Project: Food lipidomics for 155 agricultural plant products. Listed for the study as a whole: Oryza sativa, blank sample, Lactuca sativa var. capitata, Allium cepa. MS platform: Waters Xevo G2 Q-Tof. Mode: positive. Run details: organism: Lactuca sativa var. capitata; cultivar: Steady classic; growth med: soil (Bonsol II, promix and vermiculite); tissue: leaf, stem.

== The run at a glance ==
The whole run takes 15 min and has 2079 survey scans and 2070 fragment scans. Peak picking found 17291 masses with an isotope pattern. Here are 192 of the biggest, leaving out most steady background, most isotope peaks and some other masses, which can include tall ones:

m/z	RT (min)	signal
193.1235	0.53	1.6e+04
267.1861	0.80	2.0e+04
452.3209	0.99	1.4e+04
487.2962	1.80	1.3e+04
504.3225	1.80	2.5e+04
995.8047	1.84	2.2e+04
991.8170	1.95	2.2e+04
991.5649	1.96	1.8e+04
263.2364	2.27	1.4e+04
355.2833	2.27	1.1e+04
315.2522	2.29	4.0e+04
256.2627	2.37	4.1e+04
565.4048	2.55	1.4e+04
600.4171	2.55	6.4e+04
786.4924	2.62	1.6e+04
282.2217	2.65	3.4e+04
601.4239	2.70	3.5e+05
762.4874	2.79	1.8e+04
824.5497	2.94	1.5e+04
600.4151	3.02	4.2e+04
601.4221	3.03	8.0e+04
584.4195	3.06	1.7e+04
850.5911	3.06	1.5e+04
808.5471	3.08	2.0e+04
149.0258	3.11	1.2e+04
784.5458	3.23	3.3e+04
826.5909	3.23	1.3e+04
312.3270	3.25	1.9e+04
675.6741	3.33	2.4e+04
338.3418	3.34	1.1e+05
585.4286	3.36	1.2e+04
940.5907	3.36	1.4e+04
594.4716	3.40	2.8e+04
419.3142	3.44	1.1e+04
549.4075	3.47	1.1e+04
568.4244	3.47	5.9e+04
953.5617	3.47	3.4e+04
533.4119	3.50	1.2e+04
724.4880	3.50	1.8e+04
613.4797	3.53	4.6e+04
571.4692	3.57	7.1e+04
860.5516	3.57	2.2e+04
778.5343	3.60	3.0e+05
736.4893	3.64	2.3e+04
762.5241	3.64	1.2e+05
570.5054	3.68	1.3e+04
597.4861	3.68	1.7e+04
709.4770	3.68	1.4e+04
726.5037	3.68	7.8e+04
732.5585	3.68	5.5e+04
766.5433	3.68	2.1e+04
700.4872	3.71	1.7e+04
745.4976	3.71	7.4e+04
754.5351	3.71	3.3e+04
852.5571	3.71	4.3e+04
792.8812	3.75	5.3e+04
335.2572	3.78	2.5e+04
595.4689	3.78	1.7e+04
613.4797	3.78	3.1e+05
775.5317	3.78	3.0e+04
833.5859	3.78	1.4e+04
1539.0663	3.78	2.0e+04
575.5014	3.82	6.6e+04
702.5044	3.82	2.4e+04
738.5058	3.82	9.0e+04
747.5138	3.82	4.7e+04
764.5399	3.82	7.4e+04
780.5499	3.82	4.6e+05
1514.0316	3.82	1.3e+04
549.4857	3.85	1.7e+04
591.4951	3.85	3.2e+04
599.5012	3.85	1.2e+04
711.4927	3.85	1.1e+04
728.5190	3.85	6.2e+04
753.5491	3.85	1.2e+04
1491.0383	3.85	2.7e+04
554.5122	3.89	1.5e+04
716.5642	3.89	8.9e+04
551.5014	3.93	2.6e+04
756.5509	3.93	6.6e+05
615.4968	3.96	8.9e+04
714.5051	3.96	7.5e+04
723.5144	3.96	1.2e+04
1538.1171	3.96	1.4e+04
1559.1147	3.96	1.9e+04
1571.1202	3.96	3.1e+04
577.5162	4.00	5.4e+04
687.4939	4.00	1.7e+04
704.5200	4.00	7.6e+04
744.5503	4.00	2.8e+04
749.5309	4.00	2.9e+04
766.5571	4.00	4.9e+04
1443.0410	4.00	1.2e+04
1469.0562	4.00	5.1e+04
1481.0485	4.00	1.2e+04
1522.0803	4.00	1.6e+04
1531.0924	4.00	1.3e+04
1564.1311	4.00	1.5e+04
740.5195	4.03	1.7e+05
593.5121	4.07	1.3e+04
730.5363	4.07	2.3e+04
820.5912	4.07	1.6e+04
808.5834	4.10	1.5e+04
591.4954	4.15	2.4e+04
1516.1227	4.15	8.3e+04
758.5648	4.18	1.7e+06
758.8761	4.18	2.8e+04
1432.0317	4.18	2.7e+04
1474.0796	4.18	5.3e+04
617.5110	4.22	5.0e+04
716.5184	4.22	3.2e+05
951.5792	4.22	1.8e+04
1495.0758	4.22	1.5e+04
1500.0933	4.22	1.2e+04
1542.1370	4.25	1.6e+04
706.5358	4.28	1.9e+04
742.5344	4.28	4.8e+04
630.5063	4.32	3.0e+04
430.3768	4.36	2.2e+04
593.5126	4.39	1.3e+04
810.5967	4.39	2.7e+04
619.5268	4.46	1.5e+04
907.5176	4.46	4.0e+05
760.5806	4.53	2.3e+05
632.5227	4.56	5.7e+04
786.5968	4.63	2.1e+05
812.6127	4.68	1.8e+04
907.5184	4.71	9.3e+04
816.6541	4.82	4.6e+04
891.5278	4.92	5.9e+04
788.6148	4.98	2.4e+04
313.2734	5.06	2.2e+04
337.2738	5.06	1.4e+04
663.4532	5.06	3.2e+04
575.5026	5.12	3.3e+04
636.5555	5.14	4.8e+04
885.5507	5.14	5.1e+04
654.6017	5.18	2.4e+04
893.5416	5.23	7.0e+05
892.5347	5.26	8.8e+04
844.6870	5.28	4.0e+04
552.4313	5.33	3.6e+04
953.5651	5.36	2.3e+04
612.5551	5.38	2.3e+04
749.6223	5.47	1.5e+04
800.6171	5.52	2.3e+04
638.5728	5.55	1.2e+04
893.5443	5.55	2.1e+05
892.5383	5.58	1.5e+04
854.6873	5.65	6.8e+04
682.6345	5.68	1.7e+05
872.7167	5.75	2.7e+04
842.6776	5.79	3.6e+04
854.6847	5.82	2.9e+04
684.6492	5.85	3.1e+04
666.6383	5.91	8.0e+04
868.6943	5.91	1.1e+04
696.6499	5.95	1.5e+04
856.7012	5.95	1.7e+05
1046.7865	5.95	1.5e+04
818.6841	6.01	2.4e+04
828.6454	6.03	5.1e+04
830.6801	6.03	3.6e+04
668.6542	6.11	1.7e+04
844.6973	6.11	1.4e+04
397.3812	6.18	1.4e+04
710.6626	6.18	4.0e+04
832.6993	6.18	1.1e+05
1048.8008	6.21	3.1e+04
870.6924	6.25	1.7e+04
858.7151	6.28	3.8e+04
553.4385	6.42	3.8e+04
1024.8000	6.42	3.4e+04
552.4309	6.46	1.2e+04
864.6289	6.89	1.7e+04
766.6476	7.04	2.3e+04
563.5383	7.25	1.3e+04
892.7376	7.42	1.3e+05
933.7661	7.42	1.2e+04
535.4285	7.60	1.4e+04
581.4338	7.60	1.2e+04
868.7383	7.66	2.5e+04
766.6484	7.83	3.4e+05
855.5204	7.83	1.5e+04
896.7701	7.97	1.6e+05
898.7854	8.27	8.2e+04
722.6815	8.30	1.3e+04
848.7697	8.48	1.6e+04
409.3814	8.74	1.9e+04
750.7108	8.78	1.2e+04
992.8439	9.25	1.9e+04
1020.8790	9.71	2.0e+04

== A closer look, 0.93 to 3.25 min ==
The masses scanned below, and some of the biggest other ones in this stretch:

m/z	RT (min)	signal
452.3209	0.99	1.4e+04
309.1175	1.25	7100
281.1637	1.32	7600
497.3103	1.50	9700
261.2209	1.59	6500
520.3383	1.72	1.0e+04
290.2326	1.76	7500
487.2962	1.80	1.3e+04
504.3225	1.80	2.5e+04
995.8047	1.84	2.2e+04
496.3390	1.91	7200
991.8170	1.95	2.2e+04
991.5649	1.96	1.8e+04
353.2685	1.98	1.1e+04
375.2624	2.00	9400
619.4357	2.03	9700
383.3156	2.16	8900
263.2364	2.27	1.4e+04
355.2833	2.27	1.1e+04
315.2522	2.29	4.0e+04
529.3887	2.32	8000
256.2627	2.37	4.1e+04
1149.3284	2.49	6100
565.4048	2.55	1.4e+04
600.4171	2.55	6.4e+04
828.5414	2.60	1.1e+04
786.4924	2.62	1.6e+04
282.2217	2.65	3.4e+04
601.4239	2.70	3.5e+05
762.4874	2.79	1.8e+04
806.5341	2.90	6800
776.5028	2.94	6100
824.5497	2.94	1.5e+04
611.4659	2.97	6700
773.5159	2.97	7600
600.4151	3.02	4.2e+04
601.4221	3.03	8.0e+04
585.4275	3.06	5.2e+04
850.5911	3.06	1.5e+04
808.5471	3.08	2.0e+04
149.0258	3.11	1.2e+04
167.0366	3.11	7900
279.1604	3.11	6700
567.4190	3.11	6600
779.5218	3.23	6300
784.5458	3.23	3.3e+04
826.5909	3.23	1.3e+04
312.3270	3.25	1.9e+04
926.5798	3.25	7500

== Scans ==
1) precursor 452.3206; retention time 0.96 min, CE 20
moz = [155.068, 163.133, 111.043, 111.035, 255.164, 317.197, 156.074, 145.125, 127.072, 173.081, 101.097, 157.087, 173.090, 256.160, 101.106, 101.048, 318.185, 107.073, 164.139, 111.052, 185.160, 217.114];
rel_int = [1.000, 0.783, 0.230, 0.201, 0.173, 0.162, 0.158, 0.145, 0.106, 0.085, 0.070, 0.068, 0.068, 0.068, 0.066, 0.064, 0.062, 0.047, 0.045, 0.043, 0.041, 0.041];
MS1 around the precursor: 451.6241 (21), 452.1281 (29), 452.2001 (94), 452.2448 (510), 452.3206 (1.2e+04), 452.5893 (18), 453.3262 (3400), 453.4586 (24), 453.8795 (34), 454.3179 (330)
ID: Tentative composition C22H46NO8+. Much of the strong signal is not assigned to this ion.

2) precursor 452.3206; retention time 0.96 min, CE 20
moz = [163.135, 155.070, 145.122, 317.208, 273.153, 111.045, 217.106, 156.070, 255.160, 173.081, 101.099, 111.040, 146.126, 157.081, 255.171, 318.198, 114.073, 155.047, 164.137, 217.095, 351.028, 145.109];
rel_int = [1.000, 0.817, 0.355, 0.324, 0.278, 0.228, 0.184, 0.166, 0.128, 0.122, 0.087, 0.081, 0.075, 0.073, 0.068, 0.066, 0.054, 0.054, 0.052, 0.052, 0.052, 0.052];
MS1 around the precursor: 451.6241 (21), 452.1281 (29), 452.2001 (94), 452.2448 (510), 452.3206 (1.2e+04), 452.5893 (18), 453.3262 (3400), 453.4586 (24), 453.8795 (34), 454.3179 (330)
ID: Ion formula C22H46NO8+; adduct and structure open. A better scan would help confirm this. Confidence 0.97.
Peaks: 111.045 C6H7O2+ | 145.122 C8H17O2+ | 155.070 C8H11O3+ | 163.135 C11H17N+• | 173.081 C8H13O4+ | 217.106 C10H17O5+

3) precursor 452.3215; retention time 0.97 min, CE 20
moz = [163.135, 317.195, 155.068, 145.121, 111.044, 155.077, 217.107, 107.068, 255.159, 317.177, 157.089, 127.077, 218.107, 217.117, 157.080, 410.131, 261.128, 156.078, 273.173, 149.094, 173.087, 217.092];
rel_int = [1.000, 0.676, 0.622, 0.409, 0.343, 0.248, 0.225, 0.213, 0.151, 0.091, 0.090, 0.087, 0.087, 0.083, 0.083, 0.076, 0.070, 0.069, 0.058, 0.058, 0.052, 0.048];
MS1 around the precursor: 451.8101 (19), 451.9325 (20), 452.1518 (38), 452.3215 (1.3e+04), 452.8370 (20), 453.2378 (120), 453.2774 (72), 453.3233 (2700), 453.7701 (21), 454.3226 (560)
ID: Ion formula C22H46NO8+; adduct and structure open. A better scan would help confirm this. Confidence 0.97.
Peaks: 111.044 C6H7O2+ | 145.121 C8H17O2+ | 163.135 C11H17N+• | 217.107 C10H17O5+

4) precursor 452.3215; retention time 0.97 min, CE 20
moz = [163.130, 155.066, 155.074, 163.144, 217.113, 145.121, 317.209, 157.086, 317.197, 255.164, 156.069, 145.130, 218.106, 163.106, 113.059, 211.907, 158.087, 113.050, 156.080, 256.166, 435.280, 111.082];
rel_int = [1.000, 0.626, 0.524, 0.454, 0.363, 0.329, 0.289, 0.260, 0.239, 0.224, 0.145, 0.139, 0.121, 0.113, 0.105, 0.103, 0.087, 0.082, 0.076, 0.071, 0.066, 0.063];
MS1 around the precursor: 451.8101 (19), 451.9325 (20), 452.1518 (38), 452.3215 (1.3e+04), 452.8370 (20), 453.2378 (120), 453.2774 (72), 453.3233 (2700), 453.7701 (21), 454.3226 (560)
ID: Tentative composition C22H46NO8+. Much of the strong signal is not assigned to this ion.

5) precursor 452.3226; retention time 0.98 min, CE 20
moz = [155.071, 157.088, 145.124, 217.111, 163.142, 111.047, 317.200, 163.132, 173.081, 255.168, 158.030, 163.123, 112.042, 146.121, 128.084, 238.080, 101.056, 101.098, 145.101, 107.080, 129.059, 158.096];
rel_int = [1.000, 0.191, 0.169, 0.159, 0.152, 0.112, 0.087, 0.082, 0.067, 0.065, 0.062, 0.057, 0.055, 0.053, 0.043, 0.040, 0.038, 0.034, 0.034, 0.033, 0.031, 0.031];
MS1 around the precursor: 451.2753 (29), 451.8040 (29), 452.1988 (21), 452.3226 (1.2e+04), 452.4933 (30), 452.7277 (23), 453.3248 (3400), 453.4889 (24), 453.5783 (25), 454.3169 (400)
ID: [M+NH4]+ of C22H42O8; a weak lead is Bis[2-(2-butoxyethoxy)ethyl] hexandioate, CCCCOCCOCCOC(=O)CCCCC(=O)OCCOCCOCCCC or something close to it. Confidence 0.58.
Peaks: 155.071 C8H11O3+ | 157.088 C11H11N+• | 158.030 C2H8NO7+ | 163.132 C8H19O3+ | 173.081 C8H13O4+
Ranked candidates for C22H42O8 [M+NH4]+: 22% Bis[2-(2-butoxyethoxy)ethyl] hexandioate, CCCCOCCOCCOC(=O)CCCCC(=O)OCCOCCOCCCC | 13% CCCCCCCCCCCC(=O)OCC(O)C1OCC(OCCO)C1OCCO | 65% not listed

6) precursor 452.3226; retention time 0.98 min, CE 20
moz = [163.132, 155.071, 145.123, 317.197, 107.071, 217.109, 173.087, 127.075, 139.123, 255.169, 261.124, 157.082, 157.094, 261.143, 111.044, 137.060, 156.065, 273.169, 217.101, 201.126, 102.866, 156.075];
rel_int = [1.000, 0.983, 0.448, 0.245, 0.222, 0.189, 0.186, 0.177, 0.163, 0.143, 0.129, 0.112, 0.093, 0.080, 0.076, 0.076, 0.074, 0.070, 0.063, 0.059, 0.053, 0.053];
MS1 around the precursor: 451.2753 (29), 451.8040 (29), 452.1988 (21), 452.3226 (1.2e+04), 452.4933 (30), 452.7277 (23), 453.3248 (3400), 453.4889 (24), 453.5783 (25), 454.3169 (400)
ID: [M+NH4]+ of C22H42O8; probably Bis[2-(2-butoxyethoxy)ethyl] hexandioate, CCCCOCCOCCOC(=O)CCCCC(=O)OCCOCCOCCCC or a near isomer. Confidence 0.83.
Peaks: 107.071 C4H11O3+ | 111.044 C6H7O2+ | 127.075 C7H11O2+ | 137.060 C8H9O2+ | 145.123 C8H17O2+ | 155.071 C8H11O3+ | 156.065 C7H10NO3+ | 163.132 C8H19O3+ | 201.126 C14H17O+ | 217.109 C13H15NO2+•
Ranked candidates for C22H42O8 [M+NH4]+: 45% Bis[2-(2-butoxyethoxy)ethyl] hexandioate, CCCCOCCOCCOC(=O)CCCCC(=O)OCCOCCOCCCC | 8% bis[2-[2-(2-methylpropoxy)ethoxy]ethyl] hexanedioate, CC(C)COCCOCCOC(=O)CCCCC(=O)OCCOCCOCC(C)C | 4% bis[2-(2-butoxyethoxy)ethyl] 2-propylpropanedioate, CCCCOCCOCCOC(=O)C(CCC)C(=O)OCCOCCOCCCC | 43% not listed

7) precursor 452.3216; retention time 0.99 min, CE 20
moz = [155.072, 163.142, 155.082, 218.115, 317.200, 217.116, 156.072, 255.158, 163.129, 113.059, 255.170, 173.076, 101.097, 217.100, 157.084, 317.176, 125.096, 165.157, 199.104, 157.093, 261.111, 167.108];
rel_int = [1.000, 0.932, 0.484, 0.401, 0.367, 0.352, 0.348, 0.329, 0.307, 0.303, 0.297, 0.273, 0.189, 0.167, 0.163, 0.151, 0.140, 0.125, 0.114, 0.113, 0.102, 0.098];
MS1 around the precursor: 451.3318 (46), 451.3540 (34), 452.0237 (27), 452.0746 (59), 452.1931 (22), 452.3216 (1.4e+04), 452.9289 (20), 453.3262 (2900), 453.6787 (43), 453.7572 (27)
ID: Ion formula C22H46NO8+; adduct and structure open. A better scan would help confirm this. Much of the strong signal is not assigned to this ion.

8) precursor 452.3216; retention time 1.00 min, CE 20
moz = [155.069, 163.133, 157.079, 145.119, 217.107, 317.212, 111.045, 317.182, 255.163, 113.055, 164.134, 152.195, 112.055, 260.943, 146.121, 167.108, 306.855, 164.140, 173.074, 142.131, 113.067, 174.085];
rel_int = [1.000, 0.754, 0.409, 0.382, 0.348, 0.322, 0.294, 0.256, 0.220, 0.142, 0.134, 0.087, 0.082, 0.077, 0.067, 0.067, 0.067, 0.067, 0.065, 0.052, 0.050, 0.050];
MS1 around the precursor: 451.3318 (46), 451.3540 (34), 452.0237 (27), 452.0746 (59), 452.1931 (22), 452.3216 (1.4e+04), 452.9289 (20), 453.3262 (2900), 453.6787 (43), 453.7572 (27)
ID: Tentative composition C22H46NO8+. A better scan would help confirm this.

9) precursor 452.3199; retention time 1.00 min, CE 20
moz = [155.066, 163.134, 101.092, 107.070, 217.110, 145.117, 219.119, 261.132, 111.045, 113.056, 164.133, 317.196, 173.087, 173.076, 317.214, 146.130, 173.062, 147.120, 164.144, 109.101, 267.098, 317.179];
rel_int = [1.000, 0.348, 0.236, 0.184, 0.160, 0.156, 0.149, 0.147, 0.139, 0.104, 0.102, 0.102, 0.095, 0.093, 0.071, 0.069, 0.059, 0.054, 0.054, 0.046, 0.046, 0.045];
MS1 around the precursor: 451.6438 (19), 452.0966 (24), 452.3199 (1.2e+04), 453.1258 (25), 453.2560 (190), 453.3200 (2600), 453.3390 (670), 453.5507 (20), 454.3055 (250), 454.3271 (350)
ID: Tentative composition C22H46NO8+. Much of the strong signal is not assigned to this ion.

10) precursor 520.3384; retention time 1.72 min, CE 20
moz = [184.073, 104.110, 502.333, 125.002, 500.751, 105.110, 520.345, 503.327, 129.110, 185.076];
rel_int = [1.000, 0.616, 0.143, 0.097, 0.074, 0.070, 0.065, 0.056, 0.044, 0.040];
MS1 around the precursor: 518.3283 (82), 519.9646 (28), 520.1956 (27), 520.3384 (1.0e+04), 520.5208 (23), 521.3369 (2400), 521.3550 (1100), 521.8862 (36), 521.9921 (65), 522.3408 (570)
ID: LPC 18:2, C26H50NO7P, [M+H]+ (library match). The chain is known only by its carbons and double bonds.
Peaks: 184.073 C5H15NO4P+ | 520.345 C26H51NO7P+ precursor

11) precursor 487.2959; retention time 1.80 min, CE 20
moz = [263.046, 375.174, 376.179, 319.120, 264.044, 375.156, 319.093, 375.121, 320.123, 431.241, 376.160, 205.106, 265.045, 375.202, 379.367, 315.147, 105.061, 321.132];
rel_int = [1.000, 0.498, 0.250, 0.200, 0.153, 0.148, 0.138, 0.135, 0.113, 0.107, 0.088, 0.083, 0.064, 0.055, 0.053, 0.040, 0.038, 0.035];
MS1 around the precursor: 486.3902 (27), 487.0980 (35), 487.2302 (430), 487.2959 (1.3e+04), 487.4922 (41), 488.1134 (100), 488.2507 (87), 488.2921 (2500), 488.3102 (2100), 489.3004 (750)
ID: [M+H]+ of C29H43O4P; best candidate, uncertain: CC(C)(C)c1cc2c(c(C(C)(C)C)c1)OP(=O)(O)Oc1c(cc(C(C)(C)C)cc1C(C)(C)C)C2. A better scan would help confirm this. Confidence 0.53.
Peaks: 263.046 C13H12O4P+ | 375.174 C21H28O4P+ (C8H16 lost) | 376.179 C21H29O4P+•
Ranked candidates for C29H43O4P [M+H]+: 53% CC(C)(C)c1cc2c(c(C(C)(C)C)c1)OP(=O)(O)Oc1c(cc(C(C)(C)C)cc1C(C)(C)C)C2 | 47% not listed

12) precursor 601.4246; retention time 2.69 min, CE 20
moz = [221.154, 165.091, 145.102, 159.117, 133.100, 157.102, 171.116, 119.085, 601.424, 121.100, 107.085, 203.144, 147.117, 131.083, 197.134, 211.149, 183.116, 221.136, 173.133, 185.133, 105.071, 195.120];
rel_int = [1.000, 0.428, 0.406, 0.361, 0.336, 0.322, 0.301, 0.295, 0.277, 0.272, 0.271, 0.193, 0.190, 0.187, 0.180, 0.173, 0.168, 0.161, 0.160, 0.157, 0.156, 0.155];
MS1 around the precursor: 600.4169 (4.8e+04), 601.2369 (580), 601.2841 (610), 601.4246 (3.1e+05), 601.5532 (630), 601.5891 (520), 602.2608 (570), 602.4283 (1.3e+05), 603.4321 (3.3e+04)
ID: Ion formula C40H57O4+; adduct and structure open. Confidence 1.00. Class: Prenol lipids.
Peaks: 107.085 C8H11+ | 119.085 C9H11+ | 133.100 C10H13+ | 145.102 C11H13+ | 147.117 C11H15+ | 157.102 C12H13+ | 159.117 C12H15+ | 165.091 C10H13O2+ | 171.116 C13H15+ | 173.133 C13H17+ | 183.116 C14H15+ | 185.133 C14H17+ | 197.134 C15H17+ | 203.144 C14H19O+ | 211.149 C16H19+ | 221.154 C14H21O2+ | 601.424 C40H57O4+ precursor

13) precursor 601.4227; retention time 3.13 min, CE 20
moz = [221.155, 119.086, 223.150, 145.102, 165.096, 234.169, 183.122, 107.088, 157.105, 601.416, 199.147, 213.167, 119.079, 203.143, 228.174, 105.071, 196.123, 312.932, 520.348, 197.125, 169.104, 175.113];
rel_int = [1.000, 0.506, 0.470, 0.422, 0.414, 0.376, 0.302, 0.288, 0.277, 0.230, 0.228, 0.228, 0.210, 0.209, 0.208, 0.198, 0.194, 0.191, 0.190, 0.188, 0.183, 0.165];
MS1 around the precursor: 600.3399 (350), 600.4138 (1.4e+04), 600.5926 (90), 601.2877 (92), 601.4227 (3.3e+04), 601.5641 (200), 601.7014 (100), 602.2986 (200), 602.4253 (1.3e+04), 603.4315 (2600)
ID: Tentative composition C40H57O4+. Much of the strong signal is not assigned to this ion.

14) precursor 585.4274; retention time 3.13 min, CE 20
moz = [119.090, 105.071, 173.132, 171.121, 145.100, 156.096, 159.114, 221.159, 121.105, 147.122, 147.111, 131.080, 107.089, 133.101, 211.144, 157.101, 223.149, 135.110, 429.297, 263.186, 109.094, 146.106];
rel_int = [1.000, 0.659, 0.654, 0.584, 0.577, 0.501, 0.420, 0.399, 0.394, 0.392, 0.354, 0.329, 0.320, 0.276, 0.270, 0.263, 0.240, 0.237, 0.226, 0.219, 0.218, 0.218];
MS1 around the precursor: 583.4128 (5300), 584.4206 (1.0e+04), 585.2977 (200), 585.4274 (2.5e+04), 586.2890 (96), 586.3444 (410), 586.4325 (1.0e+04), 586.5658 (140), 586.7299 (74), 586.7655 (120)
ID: Tentative composition C40H57O3+. Much of the strong signal is not assigned to this ion.

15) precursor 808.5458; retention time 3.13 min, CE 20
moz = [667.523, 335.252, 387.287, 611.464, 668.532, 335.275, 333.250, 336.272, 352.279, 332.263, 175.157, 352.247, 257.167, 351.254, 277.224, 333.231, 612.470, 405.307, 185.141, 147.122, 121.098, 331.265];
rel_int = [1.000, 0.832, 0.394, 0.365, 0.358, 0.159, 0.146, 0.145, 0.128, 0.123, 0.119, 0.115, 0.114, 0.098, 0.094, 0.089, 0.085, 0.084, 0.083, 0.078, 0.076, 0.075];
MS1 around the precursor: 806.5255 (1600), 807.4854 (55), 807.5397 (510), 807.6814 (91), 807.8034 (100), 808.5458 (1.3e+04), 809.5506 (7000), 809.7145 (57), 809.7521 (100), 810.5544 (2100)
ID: Likely the lipid PE 40:6;O (C45H78NO9P, [M+H]+). A better scan would help confirm this. Confidence 0.78.
Peaks: 331.265 C22H35O2+ | 335.275 C25H35+ | 351.254 C21H35O4+ | 352.247 C20H34NO4+ | 387.287 C25H39O3+

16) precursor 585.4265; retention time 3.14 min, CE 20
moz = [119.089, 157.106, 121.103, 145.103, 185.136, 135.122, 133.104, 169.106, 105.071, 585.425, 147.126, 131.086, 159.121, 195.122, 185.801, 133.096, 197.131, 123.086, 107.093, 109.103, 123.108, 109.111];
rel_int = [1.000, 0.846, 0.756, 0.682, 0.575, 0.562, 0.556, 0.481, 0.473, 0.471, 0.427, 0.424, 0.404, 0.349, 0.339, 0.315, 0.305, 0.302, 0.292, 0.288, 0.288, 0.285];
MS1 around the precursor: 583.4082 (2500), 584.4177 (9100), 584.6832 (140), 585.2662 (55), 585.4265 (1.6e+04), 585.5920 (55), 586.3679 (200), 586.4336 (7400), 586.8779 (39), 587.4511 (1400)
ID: Ion formula C40H57O3+; adduct and structure open. A better scan would help confirm this. Much of the strong signal is not assigned to this ion.

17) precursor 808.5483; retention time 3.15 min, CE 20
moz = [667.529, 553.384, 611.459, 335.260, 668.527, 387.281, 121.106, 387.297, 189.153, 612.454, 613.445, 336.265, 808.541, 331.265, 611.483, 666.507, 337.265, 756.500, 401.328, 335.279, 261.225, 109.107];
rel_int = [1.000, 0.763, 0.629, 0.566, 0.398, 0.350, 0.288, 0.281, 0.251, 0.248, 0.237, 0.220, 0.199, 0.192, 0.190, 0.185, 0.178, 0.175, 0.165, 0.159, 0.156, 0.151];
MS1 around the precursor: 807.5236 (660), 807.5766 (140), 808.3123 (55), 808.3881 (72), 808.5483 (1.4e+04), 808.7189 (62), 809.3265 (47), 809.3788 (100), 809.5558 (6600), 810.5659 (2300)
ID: Likely the lipid PE 40:6;O (C45H78NO9P, [M+H]+). A better scan would help confirm this. Confidence 0.78.
Peaks: 331.265 C22H35O2+ | 335.279 C18H39O5+ | 401.328 C23H45O5+ | 553.384 C28H58O8P+ | 611.459 C39H64O3P+ (C6H15NO6 lost) | 612.454 C38H63NO3P+ (C7H16O6 lost) | 667.529 C43H71O5+ (C2H8NO4P lost) | 668.527 C42H70NO5+ (C3H9O4P lost) | 756.500 C44H71NO7P+ | 808.541 C45H79NO9P+ precursor

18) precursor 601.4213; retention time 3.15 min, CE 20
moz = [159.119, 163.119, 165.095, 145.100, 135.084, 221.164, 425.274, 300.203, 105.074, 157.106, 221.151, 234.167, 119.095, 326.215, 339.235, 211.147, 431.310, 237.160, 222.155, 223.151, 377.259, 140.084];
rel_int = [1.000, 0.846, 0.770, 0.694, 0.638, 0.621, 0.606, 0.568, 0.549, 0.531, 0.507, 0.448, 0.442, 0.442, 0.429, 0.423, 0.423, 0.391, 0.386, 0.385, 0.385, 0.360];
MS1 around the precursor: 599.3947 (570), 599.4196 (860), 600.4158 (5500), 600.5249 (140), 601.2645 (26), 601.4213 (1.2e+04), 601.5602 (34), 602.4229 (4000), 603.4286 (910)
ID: Ion formula C40H57O4+; adduct and structure open. A better scan would help confirm this. Much of the strong signal is not assigned to this ion.

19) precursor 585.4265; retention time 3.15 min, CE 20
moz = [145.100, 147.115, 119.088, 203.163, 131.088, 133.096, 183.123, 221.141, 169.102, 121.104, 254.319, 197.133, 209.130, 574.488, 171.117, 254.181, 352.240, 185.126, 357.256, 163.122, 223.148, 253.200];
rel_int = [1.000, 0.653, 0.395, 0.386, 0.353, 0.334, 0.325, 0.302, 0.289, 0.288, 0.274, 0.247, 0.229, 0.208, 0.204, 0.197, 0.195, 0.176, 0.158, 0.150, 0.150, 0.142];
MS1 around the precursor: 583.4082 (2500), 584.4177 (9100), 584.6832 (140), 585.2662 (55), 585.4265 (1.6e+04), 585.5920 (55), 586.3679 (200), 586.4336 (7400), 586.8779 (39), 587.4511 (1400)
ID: Ion formula C40H57O3+; adduct and structure open. A better scan would help confirm this. Much of the strong signal is not assigned to this ion.

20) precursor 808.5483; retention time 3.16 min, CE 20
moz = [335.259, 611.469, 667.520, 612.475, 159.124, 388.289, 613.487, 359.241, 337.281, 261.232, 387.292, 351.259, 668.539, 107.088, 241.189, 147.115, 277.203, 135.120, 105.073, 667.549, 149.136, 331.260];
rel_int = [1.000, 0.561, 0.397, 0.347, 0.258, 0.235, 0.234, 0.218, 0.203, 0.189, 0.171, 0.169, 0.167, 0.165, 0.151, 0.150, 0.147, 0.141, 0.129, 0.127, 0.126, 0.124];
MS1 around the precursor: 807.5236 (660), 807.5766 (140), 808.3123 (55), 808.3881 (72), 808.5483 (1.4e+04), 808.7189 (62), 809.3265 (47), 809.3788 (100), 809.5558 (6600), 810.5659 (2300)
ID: Tentative composition C45H79NO9P+. Confidence 0.56.
Peaks: 277.203 C14H29O5+ | 335.259 C21H35O3+ | 359.241 C19H35O6+ | 667.520 C43H72O3P+ (C2H7NO6 lost) | 668.539 C39H75NO5P+ (C6H4O4 lost)

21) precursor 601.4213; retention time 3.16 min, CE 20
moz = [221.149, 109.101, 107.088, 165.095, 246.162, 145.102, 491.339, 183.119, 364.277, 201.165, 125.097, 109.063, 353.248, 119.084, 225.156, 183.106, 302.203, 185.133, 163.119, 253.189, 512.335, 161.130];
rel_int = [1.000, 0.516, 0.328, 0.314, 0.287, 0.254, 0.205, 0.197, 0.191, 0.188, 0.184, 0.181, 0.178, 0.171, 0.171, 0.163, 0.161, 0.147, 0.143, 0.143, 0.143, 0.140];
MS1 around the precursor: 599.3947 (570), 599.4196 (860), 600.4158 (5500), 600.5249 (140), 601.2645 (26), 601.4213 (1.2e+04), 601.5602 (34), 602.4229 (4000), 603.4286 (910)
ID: Tentative composition C35H57N2O6+. Confidence 0.68.
Peaks: 109.101 C8H13+ | 145.102 C11H13+ | 185.133 C14H17+ | 201.165 C15H21+ | 221.149 C9H21N2O4+ | 246.162 C16H22O2+• | 302.203 C23H26+• | 353.248 C24H33O2+ | 364.277 C26H36O+• | 491.339 C29H47O6+ (C6H10N2 lost) | 512.335 C31H46NO5+ (C4H11NO lost)

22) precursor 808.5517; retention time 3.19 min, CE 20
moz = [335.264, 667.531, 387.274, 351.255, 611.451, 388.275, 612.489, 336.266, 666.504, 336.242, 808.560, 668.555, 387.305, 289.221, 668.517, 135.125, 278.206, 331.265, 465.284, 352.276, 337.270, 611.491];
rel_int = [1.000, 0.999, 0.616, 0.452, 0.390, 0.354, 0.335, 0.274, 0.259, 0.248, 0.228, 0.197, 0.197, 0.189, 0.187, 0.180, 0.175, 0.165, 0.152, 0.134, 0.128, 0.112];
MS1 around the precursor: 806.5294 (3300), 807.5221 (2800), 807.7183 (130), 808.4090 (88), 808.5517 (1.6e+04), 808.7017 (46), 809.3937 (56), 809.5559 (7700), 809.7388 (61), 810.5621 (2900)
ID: Tentative composition C45H79NO9P+. Confidence 0.82. Class: Glycerophospholipids. A better scan would help confirm this.
Peaks: 331.265 C22H35O2+ | 351.255 C21H35O4+ | 387.274 C21H39O6+ | 387.305 C29H39+ | 667.531 C43H71O5+ (C2H8NO4P lost) | 668.517 C42H71NO3P+ (C3H8O6 lost)

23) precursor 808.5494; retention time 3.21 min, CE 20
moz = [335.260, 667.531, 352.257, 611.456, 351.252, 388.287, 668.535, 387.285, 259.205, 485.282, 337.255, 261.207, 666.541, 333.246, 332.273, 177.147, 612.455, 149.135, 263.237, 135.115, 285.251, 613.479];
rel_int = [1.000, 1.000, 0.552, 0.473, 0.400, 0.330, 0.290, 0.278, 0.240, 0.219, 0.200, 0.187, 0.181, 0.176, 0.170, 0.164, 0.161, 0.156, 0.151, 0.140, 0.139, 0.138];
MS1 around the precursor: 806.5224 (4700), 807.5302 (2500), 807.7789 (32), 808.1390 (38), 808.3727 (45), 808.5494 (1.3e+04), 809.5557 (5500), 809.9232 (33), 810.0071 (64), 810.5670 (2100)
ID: Likely the lipid PE 40:6;O (C45H78NO9P, [M+H]+). A better scan would help confirm this. Confidence 0.78.
Peaks: 259.205 C18H27O+ | 261.207 C14H29O4+ | 263.237 C18H31O+ | 333.246 C24H31N+• | 351.252 C21H35O4+ | 388.287 C24H38NO3+ | 612.455 C38H63NO3P+ (C7H16O6 lost) | 667.531 C43H71O5+ (C2H8NO4P lost)

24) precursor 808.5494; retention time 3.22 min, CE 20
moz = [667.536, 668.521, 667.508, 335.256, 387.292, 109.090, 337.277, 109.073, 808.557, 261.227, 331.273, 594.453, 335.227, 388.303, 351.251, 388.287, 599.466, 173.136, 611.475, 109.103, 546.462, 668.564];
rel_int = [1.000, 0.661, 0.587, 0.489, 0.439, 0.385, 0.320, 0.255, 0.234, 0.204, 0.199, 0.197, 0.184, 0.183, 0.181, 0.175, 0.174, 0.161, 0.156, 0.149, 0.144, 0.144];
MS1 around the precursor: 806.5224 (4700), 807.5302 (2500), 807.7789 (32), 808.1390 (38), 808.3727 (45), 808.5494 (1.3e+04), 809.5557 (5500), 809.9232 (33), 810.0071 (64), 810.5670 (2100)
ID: Tentative composition C45H79NO9P+. A better scan would help confirm this.

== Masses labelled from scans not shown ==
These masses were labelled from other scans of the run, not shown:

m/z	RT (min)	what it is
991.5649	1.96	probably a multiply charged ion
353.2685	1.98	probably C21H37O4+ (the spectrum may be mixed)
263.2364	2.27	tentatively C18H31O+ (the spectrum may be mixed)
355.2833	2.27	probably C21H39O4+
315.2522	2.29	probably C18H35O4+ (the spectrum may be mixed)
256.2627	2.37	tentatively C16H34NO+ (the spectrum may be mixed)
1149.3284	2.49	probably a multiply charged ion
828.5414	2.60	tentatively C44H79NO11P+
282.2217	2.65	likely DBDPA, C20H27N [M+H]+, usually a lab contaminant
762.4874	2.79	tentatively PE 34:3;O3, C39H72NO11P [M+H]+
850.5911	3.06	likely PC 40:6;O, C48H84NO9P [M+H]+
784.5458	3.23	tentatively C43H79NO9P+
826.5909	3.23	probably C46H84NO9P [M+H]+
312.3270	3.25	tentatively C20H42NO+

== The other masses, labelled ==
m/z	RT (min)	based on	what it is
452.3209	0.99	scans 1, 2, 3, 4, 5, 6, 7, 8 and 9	likely Bis[2-(2-butoxyethoxy)ethyl] hexandioate or an isomer, C22H42O8 [M+NH4]+, usually a lab contaminant
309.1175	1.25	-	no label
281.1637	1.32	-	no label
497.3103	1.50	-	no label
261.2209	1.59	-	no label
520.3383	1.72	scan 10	putatively LPC 18:2, C26H50NO7P [M+H]+
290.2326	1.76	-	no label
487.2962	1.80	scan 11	tentatively CC(C)(C)c1cc2c(c(C(C)(C)C)c1)OP(=O)(O)Oc1c(cc(C(C)(C)C)cc1C(C)(C)C)C2, C29H43O4P [M+H]+, usually a lab contaminant
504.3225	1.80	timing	probably [M+NH4]+ of the molecule that gives 487.2962 (C29H43O4P), usually a lab contaminant
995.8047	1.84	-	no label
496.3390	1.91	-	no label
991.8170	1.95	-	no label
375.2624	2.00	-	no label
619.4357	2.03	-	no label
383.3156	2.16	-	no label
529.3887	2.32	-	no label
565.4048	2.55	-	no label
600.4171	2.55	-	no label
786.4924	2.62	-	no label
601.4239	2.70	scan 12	C40H57O4+
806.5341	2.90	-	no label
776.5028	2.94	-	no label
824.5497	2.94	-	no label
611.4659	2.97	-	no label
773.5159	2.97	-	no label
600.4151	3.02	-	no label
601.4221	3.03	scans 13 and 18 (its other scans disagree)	tentatively C40H57O4+ (the spectrum may be mixed)
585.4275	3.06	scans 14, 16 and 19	tentatively C40H57O3+ (the spectrum may be mixed)
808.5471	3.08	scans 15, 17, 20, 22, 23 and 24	likely PE 40:6;O, C45H78NO9P [M+H]+
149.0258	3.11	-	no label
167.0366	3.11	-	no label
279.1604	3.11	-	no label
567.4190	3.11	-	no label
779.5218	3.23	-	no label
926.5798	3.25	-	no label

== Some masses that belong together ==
- At 1.80 min, 2 masses probably come from one molecule, tentatively CC(C)(C)c1cc2c(c(C(C)(C)C)c1)OP(=O)(O)Oc1c(cc(C(C)(C)C)cc1C(C)(C)C)C2 (C29H43O4P), usually a lab contaminant: 487.2962 [M+H]+ and 504.3225 [M+NH4]+.